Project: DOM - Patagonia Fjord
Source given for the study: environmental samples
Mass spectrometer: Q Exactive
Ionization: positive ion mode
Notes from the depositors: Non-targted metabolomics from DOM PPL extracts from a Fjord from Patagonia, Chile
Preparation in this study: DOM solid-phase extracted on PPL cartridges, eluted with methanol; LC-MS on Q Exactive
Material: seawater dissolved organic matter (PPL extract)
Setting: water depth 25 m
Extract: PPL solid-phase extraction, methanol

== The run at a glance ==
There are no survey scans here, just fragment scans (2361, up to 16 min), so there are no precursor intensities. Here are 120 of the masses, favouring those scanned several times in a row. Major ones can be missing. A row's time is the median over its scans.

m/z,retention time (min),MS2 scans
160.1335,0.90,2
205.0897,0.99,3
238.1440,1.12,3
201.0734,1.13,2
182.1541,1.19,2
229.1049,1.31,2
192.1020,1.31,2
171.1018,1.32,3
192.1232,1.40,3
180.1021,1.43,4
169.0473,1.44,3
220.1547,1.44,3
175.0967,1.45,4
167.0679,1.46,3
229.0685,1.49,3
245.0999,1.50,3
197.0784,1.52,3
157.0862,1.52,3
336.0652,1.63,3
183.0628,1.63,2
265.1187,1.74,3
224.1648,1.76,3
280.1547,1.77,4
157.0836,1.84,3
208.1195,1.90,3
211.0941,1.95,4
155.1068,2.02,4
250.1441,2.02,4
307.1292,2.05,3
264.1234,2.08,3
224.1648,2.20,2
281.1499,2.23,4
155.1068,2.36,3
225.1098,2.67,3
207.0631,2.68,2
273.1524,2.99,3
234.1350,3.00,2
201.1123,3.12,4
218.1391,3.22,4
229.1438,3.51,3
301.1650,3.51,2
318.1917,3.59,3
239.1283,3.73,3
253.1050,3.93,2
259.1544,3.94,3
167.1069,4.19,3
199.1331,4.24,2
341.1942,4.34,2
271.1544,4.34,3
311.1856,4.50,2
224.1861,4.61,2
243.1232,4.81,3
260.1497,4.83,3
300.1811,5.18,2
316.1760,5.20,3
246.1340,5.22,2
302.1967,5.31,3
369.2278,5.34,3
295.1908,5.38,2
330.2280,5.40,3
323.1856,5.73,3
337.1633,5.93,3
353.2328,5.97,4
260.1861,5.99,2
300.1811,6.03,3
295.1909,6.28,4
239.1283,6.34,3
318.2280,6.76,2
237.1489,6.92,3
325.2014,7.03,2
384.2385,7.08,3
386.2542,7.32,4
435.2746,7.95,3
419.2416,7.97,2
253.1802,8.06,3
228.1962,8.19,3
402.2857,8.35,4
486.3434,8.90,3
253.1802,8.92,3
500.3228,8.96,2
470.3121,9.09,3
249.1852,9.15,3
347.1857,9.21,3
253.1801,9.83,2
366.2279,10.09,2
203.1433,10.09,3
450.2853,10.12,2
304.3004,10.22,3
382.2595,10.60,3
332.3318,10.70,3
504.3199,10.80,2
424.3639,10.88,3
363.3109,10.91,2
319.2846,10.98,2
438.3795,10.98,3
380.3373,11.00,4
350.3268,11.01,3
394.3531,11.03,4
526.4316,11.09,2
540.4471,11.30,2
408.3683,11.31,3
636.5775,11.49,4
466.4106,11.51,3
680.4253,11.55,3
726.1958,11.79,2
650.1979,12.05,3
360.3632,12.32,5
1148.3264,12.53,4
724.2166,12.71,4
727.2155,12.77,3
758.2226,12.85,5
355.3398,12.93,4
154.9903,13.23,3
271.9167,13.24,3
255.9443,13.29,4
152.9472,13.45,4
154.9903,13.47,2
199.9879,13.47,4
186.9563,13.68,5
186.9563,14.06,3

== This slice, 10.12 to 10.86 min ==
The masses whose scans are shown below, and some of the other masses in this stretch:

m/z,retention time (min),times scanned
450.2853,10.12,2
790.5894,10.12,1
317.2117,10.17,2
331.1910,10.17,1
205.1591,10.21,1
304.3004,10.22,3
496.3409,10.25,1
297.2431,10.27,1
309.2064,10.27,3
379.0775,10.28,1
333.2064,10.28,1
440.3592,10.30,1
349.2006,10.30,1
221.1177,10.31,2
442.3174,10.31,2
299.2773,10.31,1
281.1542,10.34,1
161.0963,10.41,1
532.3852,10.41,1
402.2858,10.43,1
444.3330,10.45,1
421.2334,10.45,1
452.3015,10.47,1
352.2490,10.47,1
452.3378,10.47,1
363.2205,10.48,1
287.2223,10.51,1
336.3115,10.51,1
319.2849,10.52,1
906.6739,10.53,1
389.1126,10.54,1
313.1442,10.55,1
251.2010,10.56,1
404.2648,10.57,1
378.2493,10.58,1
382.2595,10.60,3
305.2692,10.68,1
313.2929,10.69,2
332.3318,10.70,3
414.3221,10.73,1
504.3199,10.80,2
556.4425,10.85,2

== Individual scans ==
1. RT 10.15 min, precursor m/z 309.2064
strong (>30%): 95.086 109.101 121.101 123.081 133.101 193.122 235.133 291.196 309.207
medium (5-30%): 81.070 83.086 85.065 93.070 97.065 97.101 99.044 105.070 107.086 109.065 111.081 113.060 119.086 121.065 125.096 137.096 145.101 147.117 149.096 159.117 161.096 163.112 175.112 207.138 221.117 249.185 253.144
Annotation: The ion is C18H29O4+.
Fragment ions: 309.207: C18H29O4+ (precursor); 291.196: C18H27O3+ (loss of H2O); 253.144: C14H21O4+ (loss of C4H8); 249.185: C16H25O2+ (loss of C2H4O2); 235.133: C14H19O3+ (loss of C4H10O); 221.117: C13H17O3+ (loss of C5H12O); 207.138: C13H19O2+; 193.122: C12H17O2+; 175.112: C12H15O+; 163.112: C11H15O+; 161.096: C11H13O+; 159.117: C12H15+; 147.117: C11H15+; 145.101: C11H13+; 137.096: C9H13O+; 125.096: C8H13O+; 121.065: C8H9O+; 119.086: C9H11+; 113.060: C6H9O2+; 111.081: C7H11O+; 109.101: C8H13+; 109.065: C7H9O+; 107.086: C8H11+; 105.070: C8H9+; 99.044: C5H7O2+; 97.101: C7H13+; 97.065: C6H9O+; 95.086: C7H11+; 93.070: C7H9+; 85.065: C5H9O+; 83.086: C6H11+; 81.070: C6H9+

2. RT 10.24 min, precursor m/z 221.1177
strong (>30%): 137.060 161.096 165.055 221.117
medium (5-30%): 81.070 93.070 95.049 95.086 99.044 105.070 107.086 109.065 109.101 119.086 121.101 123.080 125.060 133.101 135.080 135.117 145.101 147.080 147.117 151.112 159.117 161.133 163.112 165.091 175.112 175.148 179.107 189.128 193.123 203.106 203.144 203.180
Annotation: The ion is C13H17O3+.
Fragment ions: 221.117: C13H17O3+ (precursor); 203.106: C13H15O2+ (loss of H2O); 193.123: C12H17O2+ (loss of CO); 179.107: C11H15O2+ (loss of C2H2O); 175.112: C12H15O+ (loss of CH2O2); 165.091: C10H13O2+ (loss of C3H4O); 165.055: C9H9O3+ (loss of C4H8); 163.112: C11H15O+ (loss of C2H2O2); 161.096: C11H13O+ (loss of C2H4O2); 159.117: C12H15+ (loss of CH2O3); 151.112: C10H15O+ (loss of C3H2O2); 147.117: C11H15+ (loss of C2H2O3); 147.080: C10H11O+ (loss of C3H6O2); 145.101: C11H13+ (loss of C2H4O3); 137.060: C8H9O2+ (loss of C5H8O); 135.117: C10H15+ (loss of C3H2O3); 125.060: C7H9O2+ (loss of C6H8O); 119.086: C9H11+; 109.101: C8H13+; 109.065: C7H9O+; 107.086: C8H11+; 105.070: C8H9+; 99.044: C5H7O2+; 95.086: C7H11+; 95.049: C6H7O+; 93.070: C7H9+; 81.070: C6H9+

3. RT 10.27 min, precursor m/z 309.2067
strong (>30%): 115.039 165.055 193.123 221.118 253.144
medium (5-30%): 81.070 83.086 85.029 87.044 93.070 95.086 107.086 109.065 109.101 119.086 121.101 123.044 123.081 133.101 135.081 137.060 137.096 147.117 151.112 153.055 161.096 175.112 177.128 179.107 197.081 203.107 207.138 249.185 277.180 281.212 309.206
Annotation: The ion is C18H29O4+.
Fragment ions: 309.206: C18H29O4+ (precursor); 281.212: C17H29O3+ (loss of CO); 277.180: C17H25O3+ (loss of CH4O); 253.144: C14H21O4+ (loss of C4H8); 249.185: C16H25O2+ (loss of C2H4O2); 221.118: C13H17O3+ (loss of C5H12O); 207.138: C13H19O2+; 197.081: C10H13O4+; 193.123: C12H17O2+; 179.107: C11H15O2+; 177.128: C12H17O+; 175.112: C12H15O+; 165.055: C9H9O3+; 161.096: C11H13O+; 153.055: C8H9O3+; 151.112: C10H15O+; 147.117: C11H15+; 137.096: C9H13O+; 137.060: C8H9O2+; 123.044: C7H7O2+; 119.086: C9H11+; 115.039: C5H7O3+; 109.101: C8H13+; 109.065: C7H9O+; 107.086: C8H11+; 95.086: C7H11+; 93.070: C7H9+; 87.044: C4H7O2+; 85.029: C4H5O2+; 83.086: C6H11+; 81.070: C6H9+

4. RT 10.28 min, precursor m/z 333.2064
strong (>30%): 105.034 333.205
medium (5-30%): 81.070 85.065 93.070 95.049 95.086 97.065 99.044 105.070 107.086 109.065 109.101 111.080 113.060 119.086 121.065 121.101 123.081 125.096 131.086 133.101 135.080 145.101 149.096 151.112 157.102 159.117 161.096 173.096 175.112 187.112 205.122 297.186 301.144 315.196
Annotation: The ion is C20H29O4+.
Fragment ions: 333.205: C20H29O4+ (precursor); 315.196: C20H27O3+ (loss of H2O); 297.186: C20H25O2+ (loss of 2 H2O); 205.122: C13H17O2+; 187.112: C13H15O+; 175.112: C12H15O+; 173.096: C12H13O+; 161.096: C11H13O+; 159.117: C12H15+; 157.102: C12H13+; 151.112: C10H15O+; 145.101: C11H13+; 131.086: C10H11+; 125.096: C8H13O+; 121.065: C8H9O+; 119.086: C9H11+; 113.060: C6H9O2+; 111.080: C7H11O+; 109.101: C8H13+; 109.065: C7H9O+; 107.086: C8H11+; 105.070: C8H9+; 105.034: C7H5O+; 99.044: C5H7O2+; 97.065: C6H9O+; 95.086: C7H11+; 95.049: C6H7O+; 93.070: C7H9+; 85.065: C5H9O+; 81.070: C6H9+

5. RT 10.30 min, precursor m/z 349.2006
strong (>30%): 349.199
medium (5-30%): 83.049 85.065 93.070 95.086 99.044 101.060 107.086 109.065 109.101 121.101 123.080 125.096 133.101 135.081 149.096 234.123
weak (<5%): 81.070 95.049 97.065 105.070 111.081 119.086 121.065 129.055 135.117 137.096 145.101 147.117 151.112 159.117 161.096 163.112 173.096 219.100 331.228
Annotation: The ion is C20H29O5+. This ion alone may not settle the call.
Fragment ions: 349.199: C20H29O5+ (precursor); 173.096: C12H13O+; 163.112: C11H15O+; 161.096: C11H13O+; 159.117: C12H15+; 151.112: C10H15O+; 147.117: C11H15+; 145.101: C11H13+; 137.096: C9H13O+; 135.117: C10H15+; 129.055: C6H9O3+; 125.096: C8H13O+; 121.065: C8H9O+; 119.086: C9H11+; 111.081: C7H11O+; 109.101: C8H13+; 109.065: C7H9O+; 107.086: C8H11+; 105.070: C8H9+; 101.060: C5H9O2+; 99.044: C5H7O2+; 97.065: C6H9O+; 95.086: C7H11+; 95.049: C6H7O+; 93.070: C7H9+; 85.065: C5H9O+; 83.049: C5H7O+; 81.070: C6H9+

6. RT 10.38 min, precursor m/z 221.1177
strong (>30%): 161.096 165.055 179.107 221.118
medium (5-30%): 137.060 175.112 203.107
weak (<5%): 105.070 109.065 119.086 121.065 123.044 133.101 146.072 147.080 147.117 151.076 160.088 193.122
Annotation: The ion is C13H17O3+.
Fragment ions: 221.118: C13H17O3+ (precursor); 203.107: C13H15O2+ (loss of H2O); 193.122: C12H17O2+ (loss of CO); 179.107: C11H15O2+ (loss of C2H2O); 175.112: C12H15O+ (loss of CH2O2); 165.055: C9H9O3+ (loss of C4H8); 161.096: C11H13O+ (loss of C2H4O2); 137.060: C8H9O2+ (loss of C5H8O)

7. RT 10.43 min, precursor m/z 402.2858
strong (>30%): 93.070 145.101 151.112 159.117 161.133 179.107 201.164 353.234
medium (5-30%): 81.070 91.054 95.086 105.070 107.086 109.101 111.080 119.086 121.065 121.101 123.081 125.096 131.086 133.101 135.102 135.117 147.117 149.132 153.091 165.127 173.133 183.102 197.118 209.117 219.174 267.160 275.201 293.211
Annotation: Likely formula C21H36O6 ([M+NH4]+, ion C21H40NO6+).
Fragment ions: 293.211: C18H29O3+; 275.201: C18H27O2+; 219.174: C15H23O+; 209.117: C12H17O3+; 201.164: C15H21+; 197.118: C11H17O3+; 183.102: C10H15O3+; 179.107: C11H15O2+; 173.133: C13H17+; 165.127: C11H17O+; 161.133: C12H17+; 159.117: C12H15+; 153.091: C9H13O2+; 151.112: C10H15O+; 149.132: C11H17+; 147.117: C11H15+; 145.101: C11H13+; 135.117: C10H15+; 135.102: C6H15O3+; 131.086: C10H11+; 125.096: C8H13O+; 121.065: C8H9O+; 119.086: C9H11+; 111.080: C7H11O+; 109.101: C8H13+; 107.086: C8H11+; 105.070: C8H9+; 95.086: C7H11+; 93.070: C7H9+; 91.054: C7H7+; 81.070: C6H9+

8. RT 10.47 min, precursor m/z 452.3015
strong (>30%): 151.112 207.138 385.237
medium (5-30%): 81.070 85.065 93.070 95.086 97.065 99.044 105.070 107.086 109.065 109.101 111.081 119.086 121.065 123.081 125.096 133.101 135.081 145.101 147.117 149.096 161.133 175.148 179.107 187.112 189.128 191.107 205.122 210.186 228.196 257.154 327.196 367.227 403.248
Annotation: The ion is C25H42NO6+.
Fragment ions: 403.248: C24H35O5+; 385.237: C24H33O4+; 367.227: C24H31O3+; 228.196: C13H26NO2+; 210.186: C13H24NO+; 207.138: C13H19O2+; 205.122: C13H17O2+; 191.107: C12H15O2+; 189.128: C13H17O+; 187.112: C13H15O+; 179.107: C11H15O2+; 175.148: C13H19+; 161.133: C12H17+; 151.112: C10H15O+; 147.117: C11H15+; 145.101: C11H13+; 125.096: C8H13O+; 121.065: C8H9O+; 119.086: C9H11+; 111.081: C7H11O+; 109.101: C8H13+; 109.065: C7H9O+; 107.086: C8H11+; 105.070: C8H9+; 99.044: C5H7O2+; 97.065: C6H9O+; 95.086: C7H11+; 93.070: C7H9+; 85.065: C5H9O+; 81.070: C6H9+

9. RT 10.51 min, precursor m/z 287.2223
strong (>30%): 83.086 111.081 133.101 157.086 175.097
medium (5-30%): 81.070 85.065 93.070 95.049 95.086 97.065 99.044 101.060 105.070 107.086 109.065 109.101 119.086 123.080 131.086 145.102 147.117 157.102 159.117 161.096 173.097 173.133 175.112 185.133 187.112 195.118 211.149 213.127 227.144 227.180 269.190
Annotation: Best ion formula, uncertain: C16H31O4+.
Fragment ions: 185.133: C14H17+; 175.097: C8H15O4+; 173.133: C13H17+; 157.102: C12H13+; 157.086: C8H13O3+; 147.117: C11H15+; 145.102: C11H13+; 131.086: C10H11+; 119.086: C9H11+; 111.081: C7H11O+; 109.101: C8H13+; 109.065: C7H9O+; 107.086: C8H11+; 105.070: C8H9+; 101.060: C5H9O2+; 99.044: C5H7O2+; 97.065: C6H9O+; 95.086: C7H11+; 95.049: C6H7O+; 93.070: C7H9+; 85.065: C5H9O+; 83.086: C6H11+; 81.070: C6H9+

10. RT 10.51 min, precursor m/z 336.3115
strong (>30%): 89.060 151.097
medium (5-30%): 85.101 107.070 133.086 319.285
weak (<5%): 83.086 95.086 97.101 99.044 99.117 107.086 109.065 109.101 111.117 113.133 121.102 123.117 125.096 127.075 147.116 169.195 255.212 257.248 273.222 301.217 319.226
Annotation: Likely Triethylene Glycol Monododecyl Ether, CCCCCCCCCCCCOCCOCCOCCO or a close isomer (C18H38O4, [M+NH4]+).
Fragment ions: 319.285: C18H39O4+ (loss of NH3); 151.097: C6H15O4+; 107.070: C4H11O3+; 85.101: C6H13+

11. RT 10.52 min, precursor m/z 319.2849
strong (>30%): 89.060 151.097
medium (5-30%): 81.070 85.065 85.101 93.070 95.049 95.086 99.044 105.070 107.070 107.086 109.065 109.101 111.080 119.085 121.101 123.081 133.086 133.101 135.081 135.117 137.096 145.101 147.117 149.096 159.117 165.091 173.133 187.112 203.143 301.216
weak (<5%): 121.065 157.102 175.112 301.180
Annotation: Comes out with scan 10, and together they fit one molecule, C18H38O4, as [M+NH4]+ there and [M+H]+ here. So this ion is probably C18H39O4+.
Fragment ions: 151.097: C6H15O4+; 147.117: C11H15+; 137.096: C9H13O+; 135.117: C10H15+; 119.085: C9H11+; 111.080: C7H11O+; 109.101: C8H13+; 109.065: C7H9O+; 107.086: C8H11+; 107.070: C4H11O3+; 105.070: C8H9+; 99.044: C5H7O2+; 95.086: C7H11+; 95.049: C6H7O+; 93.070: C7H9+; 85.101: C6H13+; 85.065: C5H9O+; 81.070: C6H9+
Candidates for C18H38O4 [M+H]+, with the chance of each: Triethylene Glycol Monododecyl Ether, CCCCCCCCCCCCOCCOCCOCCO 0.10; something else 0.90

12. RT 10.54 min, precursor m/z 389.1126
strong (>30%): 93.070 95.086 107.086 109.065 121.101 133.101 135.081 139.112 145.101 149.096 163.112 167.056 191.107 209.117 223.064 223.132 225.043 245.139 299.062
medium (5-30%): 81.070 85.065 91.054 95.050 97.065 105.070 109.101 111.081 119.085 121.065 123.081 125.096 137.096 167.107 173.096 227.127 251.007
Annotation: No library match. No confident formula. Small ions: 167.107 C10H15O2+, 163.112 C11H15O+, 145.101 C11H13+, 139.112 C9H15O+, 137.096 C9H13O+, 125.096 C8H13O+, 121.065 C8H9O+, 119.085 C9H11+, 111.081 C7H11O+, 109.101 C8H13+, 109.065 C7H9O+, 107.086 C8H11+, 105.070 C8H9+, 97.065 C6H9O+, 95.086 C7H11+, 95.050 C6H7O+, 93.070 C7H9+, 91.054 C7H7+, 85.065 C5H9O+, 81.070 C6H9+.

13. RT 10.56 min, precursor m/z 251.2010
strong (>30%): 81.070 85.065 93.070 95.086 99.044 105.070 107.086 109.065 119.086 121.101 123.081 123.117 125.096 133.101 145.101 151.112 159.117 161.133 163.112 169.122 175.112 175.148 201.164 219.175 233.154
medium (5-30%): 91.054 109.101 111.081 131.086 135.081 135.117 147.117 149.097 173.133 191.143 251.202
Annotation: The ion is C16H27O2+.
Fragment ions: 251.202: C16H27O2+ (precursor); 219.175: C15H23O+ (loss of CH4O); 201.164: C15H21+; 191.143: C13H19O+ (loss of C3H8O); 175.148: C13H19+ (loss of C3H8O2); 173.133: C13H17+; 169.122: C10H17O2+ (loss of C6H10); 163.112: C11H15O+ (loss of C5H12O); 161.133: C12H17+ (loss of C4H10O2); 151.112: C10H15O+; 147.117: C11H15+; 135.117: C10H15+; 131.086: C10H11+; 125.096: C8H13O+; 123.117: C9H15+; 119.086: C9H11+; 111.081: C7H11O+; 109.101: C8H13+; 109.065: C7H9O+; 107.086: C8H11+; 105.070: C8H9+; 99.044: C5H7O2+; 95.086: C7H11+; 93.070: C7H9+; 91.054: C7H7+; 85.065: C5H9O+; 81.070: C6H9+

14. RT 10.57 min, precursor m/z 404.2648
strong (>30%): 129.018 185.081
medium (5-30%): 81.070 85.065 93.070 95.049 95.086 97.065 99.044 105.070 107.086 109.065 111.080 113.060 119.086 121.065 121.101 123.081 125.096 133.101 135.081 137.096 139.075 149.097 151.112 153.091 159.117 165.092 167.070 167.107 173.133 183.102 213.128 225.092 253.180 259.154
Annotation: The ion is C20H38NO7+.
Fragment ions: 259.154: C13H23O5+; 253.180: C15H25O3+; 213.128: C15H17O+; 185.081: C9H13O4+; 183.102: C10H15O3+; 173.133: C13H17+; 167.107: C10H15O2+; 167.070: C9H11O3+; 165.092: C10H13O2+; 159.117: C12H15+; 153.091: C9H13O2+; 151.112: C10H15O+; 139.075: C8H11O2+; 137.096: C9H13O+; 129.018: C5H5O4+; 125.096: C8H13O+; 121.065: C8H9O+; 119.086: C9H11+; 113.060: C6H9O2+; 111.080: C7H11O+; 109.065: C7H9O+; 107.086: C8H11+; 105.070: C8H9+; 99.044: C5H7O2+; 97.065: C6H9O+; 95.086: C7H11+; 95.049: C6H7O+; 93.070: C7H9+; 85.065: C5H9O+; 81.070: C6H9+

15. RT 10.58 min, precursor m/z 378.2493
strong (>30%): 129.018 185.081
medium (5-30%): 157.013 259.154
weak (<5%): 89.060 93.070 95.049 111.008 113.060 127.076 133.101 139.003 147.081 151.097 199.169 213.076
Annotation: Neutral formula C18H32O7 ([M+NH4]+); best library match Tributyl citrate, SMILES CCCCOC(=O)CC(O)(CC(=O)OCCCC)C(=O)OCCCC.
Fragment ions: 259.154: C13H23O5+; 185.081: C9H13O4+; 157.013: C6H5O5+; 129.018: C5H5O4+; 111.008: C5H3O3+

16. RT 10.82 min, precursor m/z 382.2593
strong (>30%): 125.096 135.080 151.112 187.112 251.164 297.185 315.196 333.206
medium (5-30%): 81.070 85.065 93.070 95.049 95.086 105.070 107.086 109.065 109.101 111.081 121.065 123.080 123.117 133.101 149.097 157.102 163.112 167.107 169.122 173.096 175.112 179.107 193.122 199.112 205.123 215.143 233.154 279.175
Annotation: The ion is C21H36NO5+.
Fragment ions: 333.206: C20H29O4+; 315.196: C20H27O3+; 297.185: C20H25O2+; 279.175: C20H23O+; 251.164: C15H23O3+; 233.154: C15H21O2+; 205.123: C13H17O2+; 199.112: C14H15O+; 193.122: C12H17O2+; 187.112: C13H15O+; 179.107: C11H15O2+; 175.112: C12H15O+; 173.096: C12H13O+; 169.122: C10H17O2+; 167.107: C10H15O2+; 163.112: C11H15O+; 157.102: C12H13+; 151.112: C10H15O+; 125.096: C8H13O+; 123.117: C9H15+; 121.065: C8H9O+; 111.081: C7H11O+; 109.101: C8H13+; 109.065: C7H9O+; 107.086: C8H11+; 105.070: C8H9+; 95.086: C7H11+; 95.049: C6H7O+; 93.070: C7H9+; 85.065: C5H9O+; 81.070: C6H9+

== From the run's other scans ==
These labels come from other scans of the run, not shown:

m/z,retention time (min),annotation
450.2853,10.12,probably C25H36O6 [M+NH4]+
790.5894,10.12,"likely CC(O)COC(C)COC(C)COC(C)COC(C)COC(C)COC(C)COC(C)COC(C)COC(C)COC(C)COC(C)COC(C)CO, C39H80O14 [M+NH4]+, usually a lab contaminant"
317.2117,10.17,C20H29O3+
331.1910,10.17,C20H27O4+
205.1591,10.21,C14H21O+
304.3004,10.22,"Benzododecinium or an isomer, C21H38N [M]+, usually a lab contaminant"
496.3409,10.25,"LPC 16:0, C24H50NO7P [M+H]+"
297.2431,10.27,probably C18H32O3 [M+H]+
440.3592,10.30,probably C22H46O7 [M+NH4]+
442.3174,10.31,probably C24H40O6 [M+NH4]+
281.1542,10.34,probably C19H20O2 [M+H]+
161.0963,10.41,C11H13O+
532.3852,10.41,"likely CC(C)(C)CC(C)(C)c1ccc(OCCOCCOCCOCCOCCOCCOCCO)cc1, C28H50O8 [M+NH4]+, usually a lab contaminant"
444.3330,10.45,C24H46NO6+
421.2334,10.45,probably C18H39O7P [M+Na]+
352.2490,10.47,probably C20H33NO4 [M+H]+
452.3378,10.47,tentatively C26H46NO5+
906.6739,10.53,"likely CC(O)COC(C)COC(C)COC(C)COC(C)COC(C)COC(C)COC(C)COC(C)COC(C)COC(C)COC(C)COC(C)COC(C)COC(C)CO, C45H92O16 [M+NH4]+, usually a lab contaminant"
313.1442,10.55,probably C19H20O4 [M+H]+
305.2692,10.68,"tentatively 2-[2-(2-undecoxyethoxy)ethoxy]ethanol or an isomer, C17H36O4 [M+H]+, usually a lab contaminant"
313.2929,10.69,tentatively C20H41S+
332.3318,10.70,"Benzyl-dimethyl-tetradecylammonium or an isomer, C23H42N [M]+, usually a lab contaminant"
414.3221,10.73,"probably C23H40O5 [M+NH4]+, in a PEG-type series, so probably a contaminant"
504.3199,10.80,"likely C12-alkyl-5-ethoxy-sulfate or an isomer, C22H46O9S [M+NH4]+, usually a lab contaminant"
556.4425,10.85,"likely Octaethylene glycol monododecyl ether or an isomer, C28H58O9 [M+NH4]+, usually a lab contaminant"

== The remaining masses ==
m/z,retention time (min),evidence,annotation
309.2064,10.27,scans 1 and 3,C18H29O4+
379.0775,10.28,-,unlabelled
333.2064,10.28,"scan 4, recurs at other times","C20H29O4+ (perhaps background, or a peak's tail)"
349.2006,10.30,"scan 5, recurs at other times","probably C20H29O5+ (perhaps background, or a peak's tail)"
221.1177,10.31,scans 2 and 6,C13H17O3+
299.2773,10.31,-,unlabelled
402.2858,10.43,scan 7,probably C21H36O6 [M+NH4]+
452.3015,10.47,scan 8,C25H42NO6+
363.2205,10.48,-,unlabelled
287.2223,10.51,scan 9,tentatively C16H31O4+
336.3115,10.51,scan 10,"likely Triethylene Glycol Monododecyl Ether or an isomer, C18H38O4 [M+NH4]+, usually a lab contaminant"
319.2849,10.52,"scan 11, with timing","probably [M+H]+ of the molecule that gives 336.3115 (likely Triethylene Glycol Monododecyl Ether or an isomer), usually a lab contaminant"
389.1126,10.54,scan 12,unlabelled
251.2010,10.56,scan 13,C16H27O2+
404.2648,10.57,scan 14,C20H38NO7+
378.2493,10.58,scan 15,"putatively Tributyl citrate, C18H32O7 [M+NH4]+, usually a lab contaminant"
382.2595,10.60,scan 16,C21H36NO5+

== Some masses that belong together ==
- At 10.51 min, 2 masses probably come from one molecule, likely Triethylene Glycol Monododecyl Ether or an isomer (C18H38O4), usually a lab contaminant: 336.3115 [M+NH4]+ and 319.2849 [M+H]+.